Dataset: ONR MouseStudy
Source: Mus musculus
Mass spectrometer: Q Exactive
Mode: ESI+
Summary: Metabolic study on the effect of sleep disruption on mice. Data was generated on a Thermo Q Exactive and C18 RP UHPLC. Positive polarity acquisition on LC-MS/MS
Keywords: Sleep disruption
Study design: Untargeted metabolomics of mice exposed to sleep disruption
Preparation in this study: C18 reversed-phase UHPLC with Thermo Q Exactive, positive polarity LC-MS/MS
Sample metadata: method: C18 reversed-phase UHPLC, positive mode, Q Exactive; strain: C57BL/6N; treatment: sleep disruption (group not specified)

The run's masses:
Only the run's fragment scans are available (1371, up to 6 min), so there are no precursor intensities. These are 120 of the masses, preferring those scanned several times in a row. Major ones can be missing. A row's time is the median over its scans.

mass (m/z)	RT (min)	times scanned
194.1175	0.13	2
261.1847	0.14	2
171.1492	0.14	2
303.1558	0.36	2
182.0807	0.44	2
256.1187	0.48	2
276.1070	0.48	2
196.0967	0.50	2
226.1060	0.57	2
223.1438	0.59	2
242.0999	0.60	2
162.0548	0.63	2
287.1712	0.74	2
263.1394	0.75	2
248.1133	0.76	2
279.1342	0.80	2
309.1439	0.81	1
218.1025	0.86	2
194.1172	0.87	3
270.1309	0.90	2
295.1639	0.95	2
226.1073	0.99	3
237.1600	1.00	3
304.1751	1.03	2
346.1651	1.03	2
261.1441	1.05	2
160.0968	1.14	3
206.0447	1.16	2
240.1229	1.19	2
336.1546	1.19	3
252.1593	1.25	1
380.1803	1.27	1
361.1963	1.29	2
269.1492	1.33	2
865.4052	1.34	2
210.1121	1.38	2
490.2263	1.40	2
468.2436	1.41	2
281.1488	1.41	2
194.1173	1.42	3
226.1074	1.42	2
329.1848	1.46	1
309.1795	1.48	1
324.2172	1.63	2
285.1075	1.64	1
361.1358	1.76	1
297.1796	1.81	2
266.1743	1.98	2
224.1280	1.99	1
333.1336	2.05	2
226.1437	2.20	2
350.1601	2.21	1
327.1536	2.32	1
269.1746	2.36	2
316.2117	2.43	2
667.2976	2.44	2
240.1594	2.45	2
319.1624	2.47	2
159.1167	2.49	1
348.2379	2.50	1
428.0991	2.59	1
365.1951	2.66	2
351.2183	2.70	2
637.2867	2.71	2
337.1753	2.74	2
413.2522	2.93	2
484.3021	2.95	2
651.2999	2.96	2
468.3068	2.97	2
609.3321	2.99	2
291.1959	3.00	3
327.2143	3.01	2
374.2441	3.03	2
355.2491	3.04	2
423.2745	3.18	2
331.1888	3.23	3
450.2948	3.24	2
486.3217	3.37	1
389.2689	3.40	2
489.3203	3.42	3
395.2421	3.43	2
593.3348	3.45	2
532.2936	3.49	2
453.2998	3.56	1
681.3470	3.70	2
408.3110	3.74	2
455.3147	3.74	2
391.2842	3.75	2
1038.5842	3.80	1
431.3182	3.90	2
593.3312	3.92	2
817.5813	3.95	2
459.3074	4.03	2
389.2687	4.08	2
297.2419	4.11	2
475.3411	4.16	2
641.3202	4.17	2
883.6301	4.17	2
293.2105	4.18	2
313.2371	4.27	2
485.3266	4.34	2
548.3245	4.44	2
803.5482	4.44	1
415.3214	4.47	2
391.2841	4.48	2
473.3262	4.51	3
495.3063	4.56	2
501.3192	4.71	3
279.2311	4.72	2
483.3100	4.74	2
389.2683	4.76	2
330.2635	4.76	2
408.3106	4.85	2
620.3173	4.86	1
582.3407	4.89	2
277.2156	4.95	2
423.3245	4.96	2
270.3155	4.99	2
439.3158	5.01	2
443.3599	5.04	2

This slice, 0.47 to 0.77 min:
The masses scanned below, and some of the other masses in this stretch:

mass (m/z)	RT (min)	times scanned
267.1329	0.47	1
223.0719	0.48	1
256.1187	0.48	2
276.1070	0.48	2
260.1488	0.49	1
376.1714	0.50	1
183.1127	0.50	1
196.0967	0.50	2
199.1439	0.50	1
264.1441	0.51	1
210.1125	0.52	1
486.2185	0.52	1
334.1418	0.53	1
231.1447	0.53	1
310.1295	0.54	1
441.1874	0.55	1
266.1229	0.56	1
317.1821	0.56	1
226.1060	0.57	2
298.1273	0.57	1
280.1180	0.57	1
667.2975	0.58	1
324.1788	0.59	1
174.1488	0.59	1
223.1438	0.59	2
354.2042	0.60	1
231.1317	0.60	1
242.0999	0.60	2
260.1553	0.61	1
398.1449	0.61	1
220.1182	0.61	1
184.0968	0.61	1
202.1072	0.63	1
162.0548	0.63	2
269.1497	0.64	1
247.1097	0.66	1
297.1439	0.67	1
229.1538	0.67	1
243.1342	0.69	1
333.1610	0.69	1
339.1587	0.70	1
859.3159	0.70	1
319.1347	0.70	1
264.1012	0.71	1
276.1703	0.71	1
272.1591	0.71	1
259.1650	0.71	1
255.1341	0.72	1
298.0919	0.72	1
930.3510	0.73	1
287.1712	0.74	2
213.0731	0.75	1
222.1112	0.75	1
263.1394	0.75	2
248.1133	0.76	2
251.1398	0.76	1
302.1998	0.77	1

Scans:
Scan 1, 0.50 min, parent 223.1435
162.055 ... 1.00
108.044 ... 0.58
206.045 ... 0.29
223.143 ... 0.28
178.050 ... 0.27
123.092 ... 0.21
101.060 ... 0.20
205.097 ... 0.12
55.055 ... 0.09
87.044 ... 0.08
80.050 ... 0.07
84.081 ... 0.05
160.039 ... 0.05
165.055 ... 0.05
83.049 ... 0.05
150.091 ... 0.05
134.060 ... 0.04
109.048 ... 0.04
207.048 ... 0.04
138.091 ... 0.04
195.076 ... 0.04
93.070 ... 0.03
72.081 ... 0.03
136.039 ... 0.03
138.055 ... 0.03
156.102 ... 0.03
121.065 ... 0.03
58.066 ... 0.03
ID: Ion formula probably C12H19N2O2+. This scan alone may not settle the call. Much of the strong signal is not assigned to this ion.

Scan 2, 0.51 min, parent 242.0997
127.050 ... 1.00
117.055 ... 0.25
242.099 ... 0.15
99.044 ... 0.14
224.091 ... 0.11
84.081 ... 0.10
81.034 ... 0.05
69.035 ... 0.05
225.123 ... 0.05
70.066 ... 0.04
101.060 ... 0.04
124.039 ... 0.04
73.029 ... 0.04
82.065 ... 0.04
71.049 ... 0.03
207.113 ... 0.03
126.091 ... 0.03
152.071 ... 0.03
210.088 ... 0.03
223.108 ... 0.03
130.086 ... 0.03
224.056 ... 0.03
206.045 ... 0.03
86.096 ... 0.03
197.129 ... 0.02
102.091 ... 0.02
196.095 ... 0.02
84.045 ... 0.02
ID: Composition C9H17NNaO5+; not identified further. This scan alone may not settle the call. Much of the strong signal is not assigned to this ion.

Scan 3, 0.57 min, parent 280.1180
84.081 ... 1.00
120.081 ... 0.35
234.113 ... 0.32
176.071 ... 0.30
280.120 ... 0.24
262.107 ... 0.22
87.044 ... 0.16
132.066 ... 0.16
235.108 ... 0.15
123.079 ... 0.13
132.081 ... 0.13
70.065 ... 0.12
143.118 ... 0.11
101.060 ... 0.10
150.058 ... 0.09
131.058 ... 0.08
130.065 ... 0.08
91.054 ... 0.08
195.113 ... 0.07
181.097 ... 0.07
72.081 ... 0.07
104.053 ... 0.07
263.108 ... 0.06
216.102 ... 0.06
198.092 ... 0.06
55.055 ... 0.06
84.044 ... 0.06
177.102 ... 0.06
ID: Ion formula probably C14H18NO5+. (p = 0.73)

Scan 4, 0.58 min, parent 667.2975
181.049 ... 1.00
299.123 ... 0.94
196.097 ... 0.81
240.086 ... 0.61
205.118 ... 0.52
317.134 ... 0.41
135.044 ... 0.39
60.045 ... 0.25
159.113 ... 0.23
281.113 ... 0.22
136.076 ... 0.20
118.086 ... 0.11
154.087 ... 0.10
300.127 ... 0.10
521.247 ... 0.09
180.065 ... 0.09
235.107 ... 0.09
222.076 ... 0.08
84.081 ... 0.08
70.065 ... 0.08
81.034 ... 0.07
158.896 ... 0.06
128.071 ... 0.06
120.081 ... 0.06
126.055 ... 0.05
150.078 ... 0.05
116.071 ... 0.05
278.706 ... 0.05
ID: Small ions: 154.087 C8H12NO2+, 118.086 C5H12NO2+, 84.081 C5H10N+, 70.065 C4H8N+, 60.045 C2H6NO+.

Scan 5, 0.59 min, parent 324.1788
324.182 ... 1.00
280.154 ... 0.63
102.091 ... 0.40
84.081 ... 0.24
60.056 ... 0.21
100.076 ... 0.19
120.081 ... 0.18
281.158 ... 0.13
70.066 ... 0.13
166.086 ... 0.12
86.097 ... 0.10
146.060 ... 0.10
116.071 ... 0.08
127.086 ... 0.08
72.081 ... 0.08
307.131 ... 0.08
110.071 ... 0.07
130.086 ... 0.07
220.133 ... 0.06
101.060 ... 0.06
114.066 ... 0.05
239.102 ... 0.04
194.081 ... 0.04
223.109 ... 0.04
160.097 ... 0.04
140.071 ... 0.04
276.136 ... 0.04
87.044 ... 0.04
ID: Tentative formulas, best first: C17H26NO5+ 0.27. Small ions: 120.081 C8H10N+, 116.071 C5H10NO2+, 86.097 C5H12N+, 84.081 C5H10N+, 70.066 C4H8N+. Often a marker: 120.081 (phenylalanine immonium), 86.097 (leucine or isoleucine immonium), 84.081 (lysine or pipecolate immonium); isomers are possible.

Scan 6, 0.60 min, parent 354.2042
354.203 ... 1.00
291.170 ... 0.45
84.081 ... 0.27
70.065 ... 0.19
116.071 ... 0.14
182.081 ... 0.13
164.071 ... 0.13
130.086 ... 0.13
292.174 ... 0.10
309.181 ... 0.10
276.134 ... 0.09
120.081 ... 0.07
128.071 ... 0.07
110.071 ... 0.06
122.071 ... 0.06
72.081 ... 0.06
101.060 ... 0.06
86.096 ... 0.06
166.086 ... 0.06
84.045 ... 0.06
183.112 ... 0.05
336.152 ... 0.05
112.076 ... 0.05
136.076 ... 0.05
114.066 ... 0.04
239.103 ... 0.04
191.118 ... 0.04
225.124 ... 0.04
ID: Tentative formulas, best first: C17H28N3O5+ 0.30. Small ions: 120.081 C8H10N+, 116.071 C5H10NO2+, 84.081 C5H10N+, 72.081 C4H10N+, 70.065 C4H8N+. Often a marker: 120.081 (phenylalanine immonium), 84.081 (lysine or pipecolate immonium), 70.065 (proline immonium); isomers are possible.

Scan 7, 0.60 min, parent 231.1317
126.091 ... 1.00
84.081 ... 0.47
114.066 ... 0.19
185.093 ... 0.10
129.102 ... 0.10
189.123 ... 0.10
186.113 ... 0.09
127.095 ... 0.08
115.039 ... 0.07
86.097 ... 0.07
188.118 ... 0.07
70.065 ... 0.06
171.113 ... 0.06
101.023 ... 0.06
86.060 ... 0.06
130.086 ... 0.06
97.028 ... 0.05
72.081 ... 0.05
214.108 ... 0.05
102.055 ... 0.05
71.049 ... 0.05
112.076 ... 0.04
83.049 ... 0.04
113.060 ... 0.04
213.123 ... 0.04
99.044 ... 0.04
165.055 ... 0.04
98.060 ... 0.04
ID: [M+H]+ of C10H18N2O4, probably N,N'-Diacetyl-lysine, CC(=O)NCCCCC(NC(C)=O)C(=O)O. (p = 0.71). Class: Carboxylic acids and derivatives.
Ranked candidates for C10H18N2O4 [M+H]+: N,N'-Diacetyl-lysine, CC(=O)NCCCCC(NC(C)=O)C(=O)O 0.71; not listed 0.29

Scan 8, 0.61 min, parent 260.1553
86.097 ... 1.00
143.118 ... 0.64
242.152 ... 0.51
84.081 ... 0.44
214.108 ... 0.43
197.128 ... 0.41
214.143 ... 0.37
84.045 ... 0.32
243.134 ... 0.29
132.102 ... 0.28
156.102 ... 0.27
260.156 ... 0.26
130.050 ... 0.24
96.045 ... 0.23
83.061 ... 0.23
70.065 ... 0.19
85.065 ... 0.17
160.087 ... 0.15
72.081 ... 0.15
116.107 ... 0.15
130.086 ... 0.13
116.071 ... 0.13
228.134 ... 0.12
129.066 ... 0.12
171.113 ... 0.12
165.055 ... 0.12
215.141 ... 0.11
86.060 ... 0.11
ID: Small ions: 83.061 C4H7N2+.

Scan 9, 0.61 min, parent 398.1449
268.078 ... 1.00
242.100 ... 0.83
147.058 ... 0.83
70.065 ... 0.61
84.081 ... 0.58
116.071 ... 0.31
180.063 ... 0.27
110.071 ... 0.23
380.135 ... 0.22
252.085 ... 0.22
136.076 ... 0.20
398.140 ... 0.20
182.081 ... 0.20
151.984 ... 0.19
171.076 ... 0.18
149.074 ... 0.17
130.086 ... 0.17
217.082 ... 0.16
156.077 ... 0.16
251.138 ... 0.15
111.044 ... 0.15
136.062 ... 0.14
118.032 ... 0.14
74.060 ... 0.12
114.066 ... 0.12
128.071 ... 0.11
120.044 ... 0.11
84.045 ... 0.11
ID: Precursor loses H2O to 380.135. Small ions: 171.076 C7H11N2O3+, 136.076 C8H10NO+, 116.071 C5H10NO2+, 84.081 C5H10N+, 70.065 C4H8N+. Often a marker: 136.076 (tyrosine immonium), 84.081 (lysine or pipecolate immonium), 70.065 (proline immonium); isomers are possible.

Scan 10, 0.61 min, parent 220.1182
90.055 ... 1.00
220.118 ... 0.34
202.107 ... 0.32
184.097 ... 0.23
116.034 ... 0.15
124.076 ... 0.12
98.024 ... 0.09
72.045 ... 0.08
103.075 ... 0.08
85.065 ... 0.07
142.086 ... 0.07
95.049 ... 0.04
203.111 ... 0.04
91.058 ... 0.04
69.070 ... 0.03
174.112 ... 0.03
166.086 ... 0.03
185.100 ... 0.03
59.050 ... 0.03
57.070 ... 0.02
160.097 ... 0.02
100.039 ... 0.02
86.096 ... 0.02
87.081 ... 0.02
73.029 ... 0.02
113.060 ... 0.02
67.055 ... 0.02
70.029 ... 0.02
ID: Neutral formula C9H17NO5 ([M+H]+); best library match pantothenic acid, SMILES C(CNC(=O)C(O)C(C)(C)CO)C(=O)O. (Organooxygen compounds)

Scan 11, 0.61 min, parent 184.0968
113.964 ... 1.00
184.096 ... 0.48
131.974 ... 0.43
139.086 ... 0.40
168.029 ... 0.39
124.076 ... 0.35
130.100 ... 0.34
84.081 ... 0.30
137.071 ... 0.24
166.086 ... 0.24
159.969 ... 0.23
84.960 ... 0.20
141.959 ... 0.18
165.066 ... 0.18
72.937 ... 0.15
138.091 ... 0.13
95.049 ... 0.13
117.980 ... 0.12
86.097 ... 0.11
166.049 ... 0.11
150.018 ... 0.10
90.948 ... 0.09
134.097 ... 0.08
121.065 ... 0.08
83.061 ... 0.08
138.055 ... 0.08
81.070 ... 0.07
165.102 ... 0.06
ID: Composition C9H14NO3+; not identified further. Much of the strong signal is not assigned to this ion.

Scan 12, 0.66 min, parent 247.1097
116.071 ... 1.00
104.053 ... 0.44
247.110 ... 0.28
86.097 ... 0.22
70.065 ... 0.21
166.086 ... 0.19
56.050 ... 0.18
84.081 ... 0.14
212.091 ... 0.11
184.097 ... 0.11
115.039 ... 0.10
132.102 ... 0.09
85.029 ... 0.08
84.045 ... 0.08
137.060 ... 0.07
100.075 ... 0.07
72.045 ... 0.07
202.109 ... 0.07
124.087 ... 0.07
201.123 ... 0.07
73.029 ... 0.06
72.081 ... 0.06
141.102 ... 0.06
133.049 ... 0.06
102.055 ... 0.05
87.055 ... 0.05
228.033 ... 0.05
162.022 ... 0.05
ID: [M+H]+ of C10H18N2O3S; probably Methionylproline, CSCCC(N)C(=O)N1CCCC1C(=O)O or a near isomer. (p = 0.72) Class: Carboxylic acids and derivatives.

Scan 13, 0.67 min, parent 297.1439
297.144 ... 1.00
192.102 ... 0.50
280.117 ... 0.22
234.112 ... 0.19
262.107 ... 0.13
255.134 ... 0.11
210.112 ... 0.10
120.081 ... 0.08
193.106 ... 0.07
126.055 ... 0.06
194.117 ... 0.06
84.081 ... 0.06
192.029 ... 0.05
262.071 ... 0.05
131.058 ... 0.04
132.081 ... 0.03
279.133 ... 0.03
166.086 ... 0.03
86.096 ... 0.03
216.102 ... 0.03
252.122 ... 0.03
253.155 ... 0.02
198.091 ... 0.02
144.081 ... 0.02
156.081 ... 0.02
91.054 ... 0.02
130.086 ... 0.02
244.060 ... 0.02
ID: Likely formula C14H20N2O5 ([M+H]+, ion C14H21N2O5+). This scan alone may not settle the call. (p = 0.73).
Ranked candidates for C14H20N2O5 [M+H]+: CC(=O)NC(CCCCn1cc(O)c(=O)cc1C)C(=O)O (in silico) 0.05; CC(=O)NC(CCCCn1ccc(=O)c(O)c1C)C(=O)O (in silico) 0.04; CC(=O)NC(CCCCNCC(=O)c1ccco1)C(=O)O (in silico) 0.03; not listed 0.88

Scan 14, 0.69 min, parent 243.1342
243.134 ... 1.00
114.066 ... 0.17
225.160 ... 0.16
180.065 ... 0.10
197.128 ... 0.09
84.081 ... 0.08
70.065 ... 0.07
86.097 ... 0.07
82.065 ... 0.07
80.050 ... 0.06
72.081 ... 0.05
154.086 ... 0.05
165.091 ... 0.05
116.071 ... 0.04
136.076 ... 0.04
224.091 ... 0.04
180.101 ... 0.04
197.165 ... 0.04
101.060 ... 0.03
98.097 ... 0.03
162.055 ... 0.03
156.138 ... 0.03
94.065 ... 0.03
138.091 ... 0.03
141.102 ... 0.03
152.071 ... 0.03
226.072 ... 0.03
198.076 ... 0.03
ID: Composition C11H19N2O4+; not identified further. This scan alone may not settle the call. (p = 0.96)

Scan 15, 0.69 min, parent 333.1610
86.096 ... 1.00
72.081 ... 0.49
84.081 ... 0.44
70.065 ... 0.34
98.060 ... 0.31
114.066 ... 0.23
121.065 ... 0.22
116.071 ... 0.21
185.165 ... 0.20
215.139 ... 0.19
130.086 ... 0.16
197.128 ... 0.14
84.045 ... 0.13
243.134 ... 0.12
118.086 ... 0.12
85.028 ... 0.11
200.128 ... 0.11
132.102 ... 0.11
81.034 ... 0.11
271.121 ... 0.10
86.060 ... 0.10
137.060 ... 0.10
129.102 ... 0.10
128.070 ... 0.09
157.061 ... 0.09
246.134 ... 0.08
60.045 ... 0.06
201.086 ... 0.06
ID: Small ions: 116.071 C5H10NO2+, 86.096 C5H12N+, 84.081 C5H10N+, 72.081 C4H10N+, 70.065 C4H8N+. Often a marker: 86.096 (leucine or isoleucine immonium), 84.081 (lysine or pipecolate immonium), 70.065 (proline immonium); isomers are possible.

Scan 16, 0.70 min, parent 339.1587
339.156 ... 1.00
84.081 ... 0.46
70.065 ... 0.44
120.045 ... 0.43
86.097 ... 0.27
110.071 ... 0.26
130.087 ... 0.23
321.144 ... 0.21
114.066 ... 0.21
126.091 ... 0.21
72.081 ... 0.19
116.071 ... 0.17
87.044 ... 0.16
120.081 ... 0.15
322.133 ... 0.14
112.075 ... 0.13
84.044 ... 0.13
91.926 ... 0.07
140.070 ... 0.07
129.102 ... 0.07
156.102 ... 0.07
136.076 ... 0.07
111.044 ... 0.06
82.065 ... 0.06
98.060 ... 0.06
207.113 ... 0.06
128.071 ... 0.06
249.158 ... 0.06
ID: Tentative formulas, best first: C16H24ClN4O2+ 0.12. Precursor loses NH3 to 322.133. Small ions: 130.087 C6H12NO2+, 110.071 C5H8N3+, 86.097 C5H12N+, 84.081 C5H10N+, 70.065 C4H8N+. Often a marker: 110.071 (histidine immonium), 86.097 (leucine or isoleucine immonium), 84.081 (lysine or pipecolate immonium); isomers are possible.

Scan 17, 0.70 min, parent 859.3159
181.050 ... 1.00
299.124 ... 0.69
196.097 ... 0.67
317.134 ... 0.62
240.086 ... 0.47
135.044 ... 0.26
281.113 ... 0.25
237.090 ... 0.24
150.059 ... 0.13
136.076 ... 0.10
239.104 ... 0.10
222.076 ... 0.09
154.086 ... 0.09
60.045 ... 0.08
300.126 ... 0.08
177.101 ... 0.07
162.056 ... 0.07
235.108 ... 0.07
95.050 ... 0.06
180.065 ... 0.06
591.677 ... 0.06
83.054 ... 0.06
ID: Small ions: 136.076 C8H10NO+, 95.050 C6H7O+, 60.045 C2H6NO+.

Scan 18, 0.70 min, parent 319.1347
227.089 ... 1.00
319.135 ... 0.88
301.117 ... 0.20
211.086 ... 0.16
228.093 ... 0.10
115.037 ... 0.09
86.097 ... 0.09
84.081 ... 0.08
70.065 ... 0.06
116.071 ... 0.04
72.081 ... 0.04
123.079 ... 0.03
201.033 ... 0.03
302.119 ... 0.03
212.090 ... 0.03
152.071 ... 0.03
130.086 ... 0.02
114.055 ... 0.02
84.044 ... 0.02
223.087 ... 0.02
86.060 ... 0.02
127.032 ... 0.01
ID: Small ions: 86.097 C5H12N+, 84.081 C5H10N+, 70.065 C4H8N+.

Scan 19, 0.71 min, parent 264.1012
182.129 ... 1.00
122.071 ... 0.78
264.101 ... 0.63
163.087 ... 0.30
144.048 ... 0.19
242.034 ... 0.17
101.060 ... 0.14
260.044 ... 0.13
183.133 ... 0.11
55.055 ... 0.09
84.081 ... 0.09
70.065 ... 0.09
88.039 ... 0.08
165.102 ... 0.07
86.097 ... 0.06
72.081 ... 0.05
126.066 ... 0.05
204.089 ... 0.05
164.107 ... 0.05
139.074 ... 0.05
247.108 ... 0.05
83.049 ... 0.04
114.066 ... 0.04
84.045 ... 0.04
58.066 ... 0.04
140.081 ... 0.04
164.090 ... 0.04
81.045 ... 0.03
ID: Tentative formulas, best first: C9H18N3O4S+ 0.18. Small ions: 88.039 C3H6NO2+, 86.097 C5H12N+, 84.081 C5H10N+, 70.065 C4H8N+, 55.055 C4H7+.

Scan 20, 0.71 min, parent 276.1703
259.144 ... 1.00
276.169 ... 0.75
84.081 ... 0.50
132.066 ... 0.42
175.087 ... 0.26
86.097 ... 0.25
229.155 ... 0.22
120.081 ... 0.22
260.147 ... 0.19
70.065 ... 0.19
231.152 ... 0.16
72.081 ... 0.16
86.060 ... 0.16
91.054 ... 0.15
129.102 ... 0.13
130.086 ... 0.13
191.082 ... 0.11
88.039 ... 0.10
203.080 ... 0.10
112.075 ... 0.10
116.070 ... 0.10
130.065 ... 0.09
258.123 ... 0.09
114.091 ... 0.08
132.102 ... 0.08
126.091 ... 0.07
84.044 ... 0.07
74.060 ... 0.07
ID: Ion formula probably C15H22N3O2+. (p = 0.74)

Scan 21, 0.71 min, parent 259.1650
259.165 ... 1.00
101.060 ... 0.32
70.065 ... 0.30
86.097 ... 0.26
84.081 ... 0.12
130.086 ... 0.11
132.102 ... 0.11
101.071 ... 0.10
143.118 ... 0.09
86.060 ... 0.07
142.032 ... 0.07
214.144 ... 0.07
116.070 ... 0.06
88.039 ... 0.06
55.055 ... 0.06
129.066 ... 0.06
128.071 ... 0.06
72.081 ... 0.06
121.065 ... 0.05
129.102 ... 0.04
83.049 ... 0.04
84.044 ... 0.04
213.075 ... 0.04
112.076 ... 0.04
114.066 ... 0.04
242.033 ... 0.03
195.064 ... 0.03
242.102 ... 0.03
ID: Composition C12H23N2O4+; not identified further. This scan alone may not settle the call. (p = 0.95)

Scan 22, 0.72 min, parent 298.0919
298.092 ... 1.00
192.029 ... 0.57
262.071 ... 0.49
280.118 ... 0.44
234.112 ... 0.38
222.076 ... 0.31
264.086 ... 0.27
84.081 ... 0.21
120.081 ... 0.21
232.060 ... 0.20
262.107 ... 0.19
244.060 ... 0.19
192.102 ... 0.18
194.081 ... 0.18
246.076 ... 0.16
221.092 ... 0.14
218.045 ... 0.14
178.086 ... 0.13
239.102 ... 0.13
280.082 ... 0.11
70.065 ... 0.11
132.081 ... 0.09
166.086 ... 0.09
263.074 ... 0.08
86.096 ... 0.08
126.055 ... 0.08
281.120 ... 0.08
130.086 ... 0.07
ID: Likely formula C13H15NO7 ([M+H]+, ion C13H16NO7+). This scan alone may not settle the call. (p = 0.82)

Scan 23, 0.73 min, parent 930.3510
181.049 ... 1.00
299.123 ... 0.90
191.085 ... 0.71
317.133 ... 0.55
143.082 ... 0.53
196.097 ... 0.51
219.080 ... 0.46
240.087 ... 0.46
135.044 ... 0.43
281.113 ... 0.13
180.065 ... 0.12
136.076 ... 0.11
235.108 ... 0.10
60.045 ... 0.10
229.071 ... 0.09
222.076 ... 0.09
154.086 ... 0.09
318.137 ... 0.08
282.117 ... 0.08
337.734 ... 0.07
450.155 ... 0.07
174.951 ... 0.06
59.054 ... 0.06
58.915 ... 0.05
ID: Small ions: 143.082 C6H11N2O2+, 60.045 C2H6NO+.

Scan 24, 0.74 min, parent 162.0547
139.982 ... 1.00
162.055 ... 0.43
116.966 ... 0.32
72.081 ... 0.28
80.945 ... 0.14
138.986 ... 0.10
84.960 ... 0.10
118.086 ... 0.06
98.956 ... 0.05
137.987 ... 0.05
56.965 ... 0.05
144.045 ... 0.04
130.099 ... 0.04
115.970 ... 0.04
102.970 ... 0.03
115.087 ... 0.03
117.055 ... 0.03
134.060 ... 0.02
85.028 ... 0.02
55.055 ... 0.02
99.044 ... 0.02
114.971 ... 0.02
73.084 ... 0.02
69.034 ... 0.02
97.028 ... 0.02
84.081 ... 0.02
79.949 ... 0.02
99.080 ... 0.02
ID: Composition C9H8NO2+; not identified further. This scan alone may not settle the call. Much of the strong signal is not assigned to this ion.

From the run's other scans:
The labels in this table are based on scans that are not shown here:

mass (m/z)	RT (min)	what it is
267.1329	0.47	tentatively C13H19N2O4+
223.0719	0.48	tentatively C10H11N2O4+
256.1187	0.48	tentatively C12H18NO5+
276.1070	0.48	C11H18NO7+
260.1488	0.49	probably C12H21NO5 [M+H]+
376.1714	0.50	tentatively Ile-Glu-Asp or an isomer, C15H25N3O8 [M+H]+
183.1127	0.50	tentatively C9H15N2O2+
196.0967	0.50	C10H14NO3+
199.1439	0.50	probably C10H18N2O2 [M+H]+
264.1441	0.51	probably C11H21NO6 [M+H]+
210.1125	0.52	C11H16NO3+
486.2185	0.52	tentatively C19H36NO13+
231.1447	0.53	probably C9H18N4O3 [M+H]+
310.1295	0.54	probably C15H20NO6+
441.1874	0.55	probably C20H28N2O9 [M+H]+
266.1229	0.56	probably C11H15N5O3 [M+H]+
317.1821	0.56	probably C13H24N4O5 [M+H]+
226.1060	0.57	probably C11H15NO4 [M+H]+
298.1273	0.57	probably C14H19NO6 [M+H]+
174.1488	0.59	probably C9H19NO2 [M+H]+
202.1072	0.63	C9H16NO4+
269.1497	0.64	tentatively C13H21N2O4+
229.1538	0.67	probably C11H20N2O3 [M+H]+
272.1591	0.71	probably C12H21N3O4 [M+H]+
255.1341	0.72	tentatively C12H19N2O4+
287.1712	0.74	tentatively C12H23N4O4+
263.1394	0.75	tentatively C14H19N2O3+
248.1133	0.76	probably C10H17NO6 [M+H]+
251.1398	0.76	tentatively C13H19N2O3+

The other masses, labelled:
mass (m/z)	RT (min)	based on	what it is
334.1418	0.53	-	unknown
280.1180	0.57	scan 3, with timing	probably [M+H-H2O]+ of the molecule that gives 298.1273 (C14H19NO6)
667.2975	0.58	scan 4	unknown
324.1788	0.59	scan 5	unknown
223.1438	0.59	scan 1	tentatively C12H19N2O2+ (the spectrum may be mixed)
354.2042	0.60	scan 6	unknown
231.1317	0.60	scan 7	likely N,N'-Diacetyl-lysine, C10H18N2O4 [M+H]+
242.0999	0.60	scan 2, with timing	probably [M+Na]+ of the molecule that gives 220.1182 (putatively pantothenic acid)
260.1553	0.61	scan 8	unknown
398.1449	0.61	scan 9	unknown
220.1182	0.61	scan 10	putatively pantothenic acid, C9H17NO5 [M+H]+
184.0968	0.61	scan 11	probably C9H14NO3+ (the spectrum may be mixed)
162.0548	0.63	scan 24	probably C9H8NO2+ (the spectrum may be mixed)
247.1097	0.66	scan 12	likely Methionylproline or an isomer, C10H18N2O3S [M+H]+
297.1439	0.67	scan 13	probably C14H20N2O5 [M+H]+
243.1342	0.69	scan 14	probably C11H19N2O4+
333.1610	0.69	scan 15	unknown
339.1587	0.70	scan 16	unknown
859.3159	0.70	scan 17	unknown
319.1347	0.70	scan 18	unknown
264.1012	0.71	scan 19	unknown
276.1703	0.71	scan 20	tentatively C15H22N3O2+
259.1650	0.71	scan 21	probably C12H23N2O4+
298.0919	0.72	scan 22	probably C13H15NO7 [M+H]+
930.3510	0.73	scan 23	unknown
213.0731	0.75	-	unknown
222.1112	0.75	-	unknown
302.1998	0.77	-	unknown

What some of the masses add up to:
- At 0.57 min, 2 masses probably come from one molecule, C14H19NO6: 298.1273 [M+H]+ and 280.1180 [M+H-H2O]+.
- At 0.61 min, 2 masses probably come from one molecule, putatively pantothenic acid (C9H17NO5): 220.1182 [M+H]+ and 242.0999 [M+Na]+.